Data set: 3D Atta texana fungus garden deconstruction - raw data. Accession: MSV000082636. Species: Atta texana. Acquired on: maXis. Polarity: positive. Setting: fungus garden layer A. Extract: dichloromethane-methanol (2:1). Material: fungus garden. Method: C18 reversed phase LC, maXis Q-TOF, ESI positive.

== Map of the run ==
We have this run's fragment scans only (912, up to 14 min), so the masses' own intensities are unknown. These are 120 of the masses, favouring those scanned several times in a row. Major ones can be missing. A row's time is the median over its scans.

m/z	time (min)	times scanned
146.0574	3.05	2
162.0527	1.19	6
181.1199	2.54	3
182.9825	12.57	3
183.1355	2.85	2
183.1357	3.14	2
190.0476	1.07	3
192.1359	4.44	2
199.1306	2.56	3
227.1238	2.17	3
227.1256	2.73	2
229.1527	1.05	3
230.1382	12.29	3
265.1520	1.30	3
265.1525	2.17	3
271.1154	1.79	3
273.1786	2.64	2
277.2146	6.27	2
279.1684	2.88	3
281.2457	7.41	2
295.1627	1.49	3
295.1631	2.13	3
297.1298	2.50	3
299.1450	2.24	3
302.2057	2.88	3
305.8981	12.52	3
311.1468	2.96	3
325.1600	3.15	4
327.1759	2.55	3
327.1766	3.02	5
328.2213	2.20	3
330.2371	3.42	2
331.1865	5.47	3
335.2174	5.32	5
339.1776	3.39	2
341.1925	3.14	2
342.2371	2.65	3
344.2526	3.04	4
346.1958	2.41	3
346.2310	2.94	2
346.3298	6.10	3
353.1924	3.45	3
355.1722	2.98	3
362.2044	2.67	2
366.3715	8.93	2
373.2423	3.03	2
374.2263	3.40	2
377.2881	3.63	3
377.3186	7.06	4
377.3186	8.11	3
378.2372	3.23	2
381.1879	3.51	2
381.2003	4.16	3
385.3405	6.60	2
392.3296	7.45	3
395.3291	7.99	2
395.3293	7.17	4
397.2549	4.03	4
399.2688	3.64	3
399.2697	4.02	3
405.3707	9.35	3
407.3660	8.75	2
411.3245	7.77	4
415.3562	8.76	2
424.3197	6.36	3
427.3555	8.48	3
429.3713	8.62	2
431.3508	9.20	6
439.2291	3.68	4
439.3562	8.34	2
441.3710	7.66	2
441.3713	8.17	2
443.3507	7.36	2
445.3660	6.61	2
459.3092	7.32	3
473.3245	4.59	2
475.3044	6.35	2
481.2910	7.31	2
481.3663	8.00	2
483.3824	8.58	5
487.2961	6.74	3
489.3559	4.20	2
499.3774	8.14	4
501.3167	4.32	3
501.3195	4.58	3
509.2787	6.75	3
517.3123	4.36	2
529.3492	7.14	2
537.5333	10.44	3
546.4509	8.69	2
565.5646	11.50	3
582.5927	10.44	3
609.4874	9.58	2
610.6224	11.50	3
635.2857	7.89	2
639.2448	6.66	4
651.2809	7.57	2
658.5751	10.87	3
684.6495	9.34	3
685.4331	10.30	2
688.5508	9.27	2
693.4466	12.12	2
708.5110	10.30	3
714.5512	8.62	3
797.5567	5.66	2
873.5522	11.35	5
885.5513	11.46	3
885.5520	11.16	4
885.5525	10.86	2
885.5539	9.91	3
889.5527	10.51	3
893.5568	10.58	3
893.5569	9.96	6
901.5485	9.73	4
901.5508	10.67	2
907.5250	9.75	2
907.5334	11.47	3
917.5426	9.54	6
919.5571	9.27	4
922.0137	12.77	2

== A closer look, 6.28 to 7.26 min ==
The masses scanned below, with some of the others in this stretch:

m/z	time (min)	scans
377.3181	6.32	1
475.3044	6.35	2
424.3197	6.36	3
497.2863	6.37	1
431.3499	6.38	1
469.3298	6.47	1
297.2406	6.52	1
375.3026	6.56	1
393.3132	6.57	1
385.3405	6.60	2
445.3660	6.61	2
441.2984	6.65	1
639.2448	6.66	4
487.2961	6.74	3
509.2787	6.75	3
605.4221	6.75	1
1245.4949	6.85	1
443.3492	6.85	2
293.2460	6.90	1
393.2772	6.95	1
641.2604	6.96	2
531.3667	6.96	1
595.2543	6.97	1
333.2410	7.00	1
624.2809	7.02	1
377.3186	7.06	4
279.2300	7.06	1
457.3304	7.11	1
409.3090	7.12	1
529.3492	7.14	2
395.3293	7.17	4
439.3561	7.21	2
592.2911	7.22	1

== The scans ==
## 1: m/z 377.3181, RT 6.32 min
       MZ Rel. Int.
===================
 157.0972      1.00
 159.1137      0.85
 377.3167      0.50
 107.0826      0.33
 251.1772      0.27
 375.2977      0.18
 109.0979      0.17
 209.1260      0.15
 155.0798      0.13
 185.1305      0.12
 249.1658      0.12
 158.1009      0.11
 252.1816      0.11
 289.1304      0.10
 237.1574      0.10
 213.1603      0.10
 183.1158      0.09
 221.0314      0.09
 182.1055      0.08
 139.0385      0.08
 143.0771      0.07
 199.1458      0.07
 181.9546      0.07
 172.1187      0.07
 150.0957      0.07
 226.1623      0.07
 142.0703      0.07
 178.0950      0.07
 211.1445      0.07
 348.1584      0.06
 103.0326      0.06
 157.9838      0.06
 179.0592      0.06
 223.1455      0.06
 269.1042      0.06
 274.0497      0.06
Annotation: Best ion formula, uncertain: C28H41+. A better scan would help confirm this. Much of the strong signal is not assigned to this ion.

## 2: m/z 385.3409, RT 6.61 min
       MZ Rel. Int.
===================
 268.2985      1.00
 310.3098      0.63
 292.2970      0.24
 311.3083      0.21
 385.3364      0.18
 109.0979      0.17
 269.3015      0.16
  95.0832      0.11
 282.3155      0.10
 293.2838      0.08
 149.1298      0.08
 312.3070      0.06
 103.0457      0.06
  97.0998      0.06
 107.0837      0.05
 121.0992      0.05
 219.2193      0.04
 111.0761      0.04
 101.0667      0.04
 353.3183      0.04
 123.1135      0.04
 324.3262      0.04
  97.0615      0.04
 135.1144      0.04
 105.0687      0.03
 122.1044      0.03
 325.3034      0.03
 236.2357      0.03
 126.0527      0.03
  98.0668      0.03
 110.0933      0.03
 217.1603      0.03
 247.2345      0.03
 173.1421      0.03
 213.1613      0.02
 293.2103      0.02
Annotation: Best ion formula, uncertain: C22H45N2O3+. A better scan would help confirm this.
Peak formulas, by exact mass: 268.2985 C18H38N+ loss of C4H7NO3 | 282.3155 C19H40N+ loss of C3H5NO3 | 293.2838 C20H37O+ loss of C2H8N2O2 | 310.3098 C20H40NO+ loss of C2H5NO2

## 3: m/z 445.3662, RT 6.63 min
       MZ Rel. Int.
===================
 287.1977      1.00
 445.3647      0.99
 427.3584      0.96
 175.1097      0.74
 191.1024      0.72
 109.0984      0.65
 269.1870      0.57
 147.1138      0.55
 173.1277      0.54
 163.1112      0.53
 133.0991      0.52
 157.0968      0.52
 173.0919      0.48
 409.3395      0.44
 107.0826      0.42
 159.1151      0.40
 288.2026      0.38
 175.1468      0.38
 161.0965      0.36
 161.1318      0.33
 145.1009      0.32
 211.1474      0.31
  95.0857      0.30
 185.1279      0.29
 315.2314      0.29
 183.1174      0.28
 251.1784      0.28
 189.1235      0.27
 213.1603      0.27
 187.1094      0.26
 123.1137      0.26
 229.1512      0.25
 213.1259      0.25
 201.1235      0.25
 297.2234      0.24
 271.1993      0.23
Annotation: Ion formula C29H49O3+; adduct and structure open. A better scan would help confirm this. Much of the strong signal is not assigned to this ion.

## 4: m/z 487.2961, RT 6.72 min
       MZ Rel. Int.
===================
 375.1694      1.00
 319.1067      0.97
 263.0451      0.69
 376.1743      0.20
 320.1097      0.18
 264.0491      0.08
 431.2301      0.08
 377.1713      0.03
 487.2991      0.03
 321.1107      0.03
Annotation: Best ion formula, uncertain: C29H44O4P+. A better scan would help confirm this.

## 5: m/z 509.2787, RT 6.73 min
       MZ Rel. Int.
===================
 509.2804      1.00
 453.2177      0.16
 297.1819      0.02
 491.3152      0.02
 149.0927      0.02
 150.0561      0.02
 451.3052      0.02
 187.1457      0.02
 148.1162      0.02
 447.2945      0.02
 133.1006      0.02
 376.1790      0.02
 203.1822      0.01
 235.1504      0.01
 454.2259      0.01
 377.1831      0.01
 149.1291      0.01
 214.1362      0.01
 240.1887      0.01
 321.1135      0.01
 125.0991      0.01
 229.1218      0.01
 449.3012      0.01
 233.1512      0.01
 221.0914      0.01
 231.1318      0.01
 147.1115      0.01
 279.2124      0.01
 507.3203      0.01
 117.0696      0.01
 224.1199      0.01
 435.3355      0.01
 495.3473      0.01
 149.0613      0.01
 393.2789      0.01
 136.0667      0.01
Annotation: Precursor loses C4H8 to 453.2177. By mass alone: 133.1006 C10H13+, 117.0696 C9H9+.

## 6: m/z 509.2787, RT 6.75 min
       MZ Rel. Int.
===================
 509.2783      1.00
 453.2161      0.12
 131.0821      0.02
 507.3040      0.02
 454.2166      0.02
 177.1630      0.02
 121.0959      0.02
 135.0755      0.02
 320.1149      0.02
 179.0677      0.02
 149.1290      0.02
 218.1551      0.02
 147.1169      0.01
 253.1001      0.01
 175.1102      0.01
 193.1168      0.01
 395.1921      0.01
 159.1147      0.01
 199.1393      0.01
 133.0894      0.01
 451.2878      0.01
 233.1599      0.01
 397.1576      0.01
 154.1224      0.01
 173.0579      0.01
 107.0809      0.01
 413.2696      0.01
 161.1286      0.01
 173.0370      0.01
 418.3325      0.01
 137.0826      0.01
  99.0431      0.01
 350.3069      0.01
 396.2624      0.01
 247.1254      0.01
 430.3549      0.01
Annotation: Tentatively CC(C)(C)c1cc2c(c(C(C)(C)C)c1)OP(=O)(O)Oc1c(cc(C(C)(C)C)cc1C(C)(C)C)C2 (C29H43O4P, [M+Na]+). This ion alone may not settle the call.
Peak formulas, by exact mass: 147.1169 C11H15+ | 175.1102 C10H16NaO+ | 177.1630 C13H21+ | 253.1001 C20H13+ | 320.1149 C15H22NaO4P+• | 453.2161 C25H35NaO4P+ loss of C4H8 | 509.2783 C29H43NaO4P+ (precursor)

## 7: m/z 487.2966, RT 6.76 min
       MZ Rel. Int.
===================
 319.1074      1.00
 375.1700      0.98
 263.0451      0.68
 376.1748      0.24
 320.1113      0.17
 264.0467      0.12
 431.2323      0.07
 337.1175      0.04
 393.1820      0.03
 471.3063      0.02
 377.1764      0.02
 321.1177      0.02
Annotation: Appears at about the same time as scan 6, and together they fit one molecule, C29H43O4P, as [M+Na]+ there and [M+H]+ here. So this ion is probably C29H44O4P+.

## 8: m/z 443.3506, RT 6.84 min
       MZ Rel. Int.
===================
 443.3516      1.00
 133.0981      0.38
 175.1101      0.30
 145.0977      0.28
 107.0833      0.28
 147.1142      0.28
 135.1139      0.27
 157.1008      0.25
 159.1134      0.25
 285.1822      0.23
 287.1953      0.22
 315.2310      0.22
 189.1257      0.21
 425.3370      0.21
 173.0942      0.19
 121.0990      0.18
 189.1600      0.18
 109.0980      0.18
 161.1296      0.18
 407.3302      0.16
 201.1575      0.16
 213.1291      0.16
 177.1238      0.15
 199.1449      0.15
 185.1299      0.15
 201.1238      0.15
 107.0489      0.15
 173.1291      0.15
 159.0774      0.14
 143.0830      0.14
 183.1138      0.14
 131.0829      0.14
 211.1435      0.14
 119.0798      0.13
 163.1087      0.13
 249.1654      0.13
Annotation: Ion formula C29H47O3+; adduct and structure open. Much of the strong signal is not assigned to this ion.

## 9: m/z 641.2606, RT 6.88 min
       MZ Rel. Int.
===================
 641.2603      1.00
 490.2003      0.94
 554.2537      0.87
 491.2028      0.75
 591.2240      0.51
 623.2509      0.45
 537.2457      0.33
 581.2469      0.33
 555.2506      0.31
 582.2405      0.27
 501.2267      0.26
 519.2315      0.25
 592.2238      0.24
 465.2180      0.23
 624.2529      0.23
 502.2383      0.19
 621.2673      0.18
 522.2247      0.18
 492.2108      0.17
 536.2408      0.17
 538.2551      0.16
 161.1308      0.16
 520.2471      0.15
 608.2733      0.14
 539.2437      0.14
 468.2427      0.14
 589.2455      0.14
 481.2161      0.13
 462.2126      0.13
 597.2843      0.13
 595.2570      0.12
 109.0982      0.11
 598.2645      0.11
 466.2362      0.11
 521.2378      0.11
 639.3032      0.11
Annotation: Best ion formula, uncertain: C35H37N4O8+. Likely class: Tetrapyrroles and derivatives.
Peak formulas, by exact mass: 465.2180 C30H29N2O3+ loss of C5H8N2O5 | 466.2362 C31H32NO3+ loss of C4H5N3O5 | 468.2427 C33H30N3+ loss of C2H7NO8 | 481.2161 C33H27N3O+• | 490.2003 C32H28NO4+ loss of C3H9N3O4 | 491.2028 C27H29N3O6+• | 492.2108 C27H30N3O6+ loss of C8H7NO2 | 502.2383 C34H32NO3+ loss of CH5N3O5 | 520.2471 C34H34NO4+ loss of CH3N3O4 | 521.2378 C28H33N4O6+ loss of C7H4O2 | 554.2537 C34H36NO6+ loss of CHN3O2 | 555.2506 C33H35N2O6+ loss of C2H2N2O2 | 591.2240 C34H31N4O6+ | 595.2570 C34H35N4O6+ loss of CH2O2 | 623.2509 C35H35N4O7+ loss of H2O | 641.2603 C35H37N4O8+ (precursor)

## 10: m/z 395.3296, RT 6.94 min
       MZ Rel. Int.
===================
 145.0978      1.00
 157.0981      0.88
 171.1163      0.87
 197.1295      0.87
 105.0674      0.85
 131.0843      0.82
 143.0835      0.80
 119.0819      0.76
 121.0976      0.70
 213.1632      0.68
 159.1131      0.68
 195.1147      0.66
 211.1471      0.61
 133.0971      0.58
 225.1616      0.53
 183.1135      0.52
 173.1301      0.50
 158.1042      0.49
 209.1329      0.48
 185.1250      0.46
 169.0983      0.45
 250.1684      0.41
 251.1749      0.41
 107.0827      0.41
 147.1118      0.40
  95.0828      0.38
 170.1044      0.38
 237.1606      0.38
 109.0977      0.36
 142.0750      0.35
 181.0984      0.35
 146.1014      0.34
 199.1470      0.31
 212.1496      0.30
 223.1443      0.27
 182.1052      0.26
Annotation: Ion formula C28H43O+; adduct and structure open. A better scan would help confirm this. Much of the strong signal is not assigned to this ion.

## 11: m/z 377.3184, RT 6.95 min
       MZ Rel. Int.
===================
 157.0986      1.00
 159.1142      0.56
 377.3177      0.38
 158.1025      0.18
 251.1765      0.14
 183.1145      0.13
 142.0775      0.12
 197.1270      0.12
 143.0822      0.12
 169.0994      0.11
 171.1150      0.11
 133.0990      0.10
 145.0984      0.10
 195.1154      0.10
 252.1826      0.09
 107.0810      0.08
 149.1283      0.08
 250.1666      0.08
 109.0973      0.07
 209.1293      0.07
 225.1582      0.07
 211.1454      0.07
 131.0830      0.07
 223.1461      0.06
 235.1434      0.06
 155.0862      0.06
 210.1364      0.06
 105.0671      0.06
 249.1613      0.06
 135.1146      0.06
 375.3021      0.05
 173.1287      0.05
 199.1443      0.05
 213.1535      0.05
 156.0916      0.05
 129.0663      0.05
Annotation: By mass alone: 155.0862 C12H11+, 149.1283 C6H17N2O2+, 107.0810 C3H11N2O2+.

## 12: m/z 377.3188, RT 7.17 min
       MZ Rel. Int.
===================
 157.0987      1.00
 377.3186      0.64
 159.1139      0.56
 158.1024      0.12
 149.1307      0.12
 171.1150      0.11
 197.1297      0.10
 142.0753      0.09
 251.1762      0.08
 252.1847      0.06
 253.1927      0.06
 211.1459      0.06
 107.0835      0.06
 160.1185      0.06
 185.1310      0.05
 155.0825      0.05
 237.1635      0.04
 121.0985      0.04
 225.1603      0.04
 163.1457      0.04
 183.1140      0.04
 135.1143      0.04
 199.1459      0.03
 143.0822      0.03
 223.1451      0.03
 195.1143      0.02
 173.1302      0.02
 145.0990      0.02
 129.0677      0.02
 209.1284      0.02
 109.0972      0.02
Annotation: Best ion formula, uncertain: C28H41+. A better scan would help confirm this. Much of the strong signal is not assigned to this ion.

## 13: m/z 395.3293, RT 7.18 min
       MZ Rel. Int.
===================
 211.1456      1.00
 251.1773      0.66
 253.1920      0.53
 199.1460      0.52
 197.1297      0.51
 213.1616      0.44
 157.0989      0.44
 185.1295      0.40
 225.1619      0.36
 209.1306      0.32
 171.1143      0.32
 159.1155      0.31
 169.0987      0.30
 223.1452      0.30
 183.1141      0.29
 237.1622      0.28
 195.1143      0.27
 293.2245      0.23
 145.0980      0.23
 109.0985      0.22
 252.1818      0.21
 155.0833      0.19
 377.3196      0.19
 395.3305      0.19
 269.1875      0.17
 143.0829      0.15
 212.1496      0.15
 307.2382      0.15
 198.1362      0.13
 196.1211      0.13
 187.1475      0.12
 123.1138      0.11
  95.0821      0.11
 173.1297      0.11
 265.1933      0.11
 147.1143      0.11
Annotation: Best ion formula, uncertain: C28H43O+. This ion alone may not settle the call. Much of the strong signal is not assigned to this ion.

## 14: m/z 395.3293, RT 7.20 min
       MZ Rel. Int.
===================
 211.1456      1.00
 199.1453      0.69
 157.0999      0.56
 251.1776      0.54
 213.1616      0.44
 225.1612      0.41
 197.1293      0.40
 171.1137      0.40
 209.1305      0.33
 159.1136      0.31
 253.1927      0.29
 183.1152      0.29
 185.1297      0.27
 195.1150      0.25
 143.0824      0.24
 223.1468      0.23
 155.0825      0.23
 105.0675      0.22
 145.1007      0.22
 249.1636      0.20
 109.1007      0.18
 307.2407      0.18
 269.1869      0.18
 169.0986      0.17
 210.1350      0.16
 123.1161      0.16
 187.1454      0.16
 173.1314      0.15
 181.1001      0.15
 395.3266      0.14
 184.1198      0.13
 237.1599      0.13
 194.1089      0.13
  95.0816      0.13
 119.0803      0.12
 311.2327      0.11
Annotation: Best ion formula, uncertain: C28H43O+. This ion alone may not settle the call. Much of the strong signal is not assigned to this ion.

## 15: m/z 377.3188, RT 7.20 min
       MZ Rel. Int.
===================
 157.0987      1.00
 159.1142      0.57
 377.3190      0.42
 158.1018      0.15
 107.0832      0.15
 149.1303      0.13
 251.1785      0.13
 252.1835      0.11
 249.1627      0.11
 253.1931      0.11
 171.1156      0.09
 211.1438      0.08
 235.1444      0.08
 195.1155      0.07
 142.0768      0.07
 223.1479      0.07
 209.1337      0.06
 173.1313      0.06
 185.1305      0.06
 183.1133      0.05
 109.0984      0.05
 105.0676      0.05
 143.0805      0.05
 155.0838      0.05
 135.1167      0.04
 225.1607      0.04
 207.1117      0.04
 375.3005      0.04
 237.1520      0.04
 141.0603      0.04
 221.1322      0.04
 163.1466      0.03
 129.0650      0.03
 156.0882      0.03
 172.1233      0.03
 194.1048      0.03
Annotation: Ion formula C28H41+; adduct and structure open. A better scan would help confirm this. Much of the strong signal is not assigned to this ion.

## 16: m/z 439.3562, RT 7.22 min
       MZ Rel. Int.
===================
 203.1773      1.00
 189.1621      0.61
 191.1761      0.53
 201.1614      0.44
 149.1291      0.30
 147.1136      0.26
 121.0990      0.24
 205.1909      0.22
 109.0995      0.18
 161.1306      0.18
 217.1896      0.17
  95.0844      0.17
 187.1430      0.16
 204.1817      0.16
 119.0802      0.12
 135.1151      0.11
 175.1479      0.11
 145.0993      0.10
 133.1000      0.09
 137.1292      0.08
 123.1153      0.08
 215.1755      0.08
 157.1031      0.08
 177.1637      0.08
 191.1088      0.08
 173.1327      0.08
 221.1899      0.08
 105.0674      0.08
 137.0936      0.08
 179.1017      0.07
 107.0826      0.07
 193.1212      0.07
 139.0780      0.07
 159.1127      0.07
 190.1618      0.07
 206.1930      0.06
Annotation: Ion formula C30H47O2+; adduct and structure open. Much of the strong signal is not assigned to this ion.

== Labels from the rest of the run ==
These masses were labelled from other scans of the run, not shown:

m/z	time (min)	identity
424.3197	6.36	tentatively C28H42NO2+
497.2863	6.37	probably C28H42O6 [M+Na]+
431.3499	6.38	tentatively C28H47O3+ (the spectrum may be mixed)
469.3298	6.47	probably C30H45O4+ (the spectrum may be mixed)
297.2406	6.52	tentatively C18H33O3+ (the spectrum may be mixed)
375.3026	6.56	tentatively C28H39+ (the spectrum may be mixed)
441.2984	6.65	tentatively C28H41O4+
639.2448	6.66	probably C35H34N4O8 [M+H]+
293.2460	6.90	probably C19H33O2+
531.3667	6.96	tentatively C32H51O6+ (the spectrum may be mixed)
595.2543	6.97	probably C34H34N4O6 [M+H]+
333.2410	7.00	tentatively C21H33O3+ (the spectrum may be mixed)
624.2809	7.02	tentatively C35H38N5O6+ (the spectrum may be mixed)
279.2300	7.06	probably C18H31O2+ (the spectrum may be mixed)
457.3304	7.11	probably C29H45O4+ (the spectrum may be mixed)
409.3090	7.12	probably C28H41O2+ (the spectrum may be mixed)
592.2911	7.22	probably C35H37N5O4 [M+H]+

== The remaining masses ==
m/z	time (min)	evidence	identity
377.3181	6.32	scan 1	tentatively C28H41+ (the spectrum may be mixed)
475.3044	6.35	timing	probably [M+H]+ of the molecule that gives 497.2863 (C28H42O6)
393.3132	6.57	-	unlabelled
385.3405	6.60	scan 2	tentatively C22H45N2O3+
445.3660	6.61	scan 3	probably C29H49O3+ (the spectrum may be mixed)
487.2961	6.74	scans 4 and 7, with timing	probably [M+H]+ of the molecule that gives 509.2787 (C29H43O4P), usually a lab contaminant
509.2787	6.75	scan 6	tentatively CC(C)(C)c1cc2c(c(C(C)(C)C)c1)OP(=O)(O)Oc1c(cc(C(C)(C)C)cc1C(C)(C)C)C2, C29H43O4P [M+Na]+, usually a lab contaminant
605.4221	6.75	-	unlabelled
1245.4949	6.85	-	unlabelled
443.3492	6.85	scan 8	probably C29H47O3+ (the spectrum may be mixed)
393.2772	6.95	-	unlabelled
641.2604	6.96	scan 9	tentatively C35H37N4O8+
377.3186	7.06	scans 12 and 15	tentatively C28H41+ (the spectrum may be mixed)
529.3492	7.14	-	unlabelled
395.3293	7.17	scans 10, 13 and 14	probably C28H43O+ (the spectrum may be mixed)
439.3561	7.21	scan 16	probably C30H47O2+ (the spectrum may be mixed)

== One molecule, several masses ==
- At 6.37 min, 2 masses probably come from one molecule, C28H42O6: 497.2863 [M+Na]+ and 475.3044 [M+H]+.
- At 6.75 min, 2 masses probably come from one molecule, tentatively CC(C)(C)c1cc2c(c(C(C)(C)C)c1)OP(=O)(O)Oc1c(cc(C(C)(C)C)cc1C(C)(C)C)C2 (C29H43O4P), usually a lab contaminant: 509.2787 [M+Na]+ and 487.2961 [M+H]+.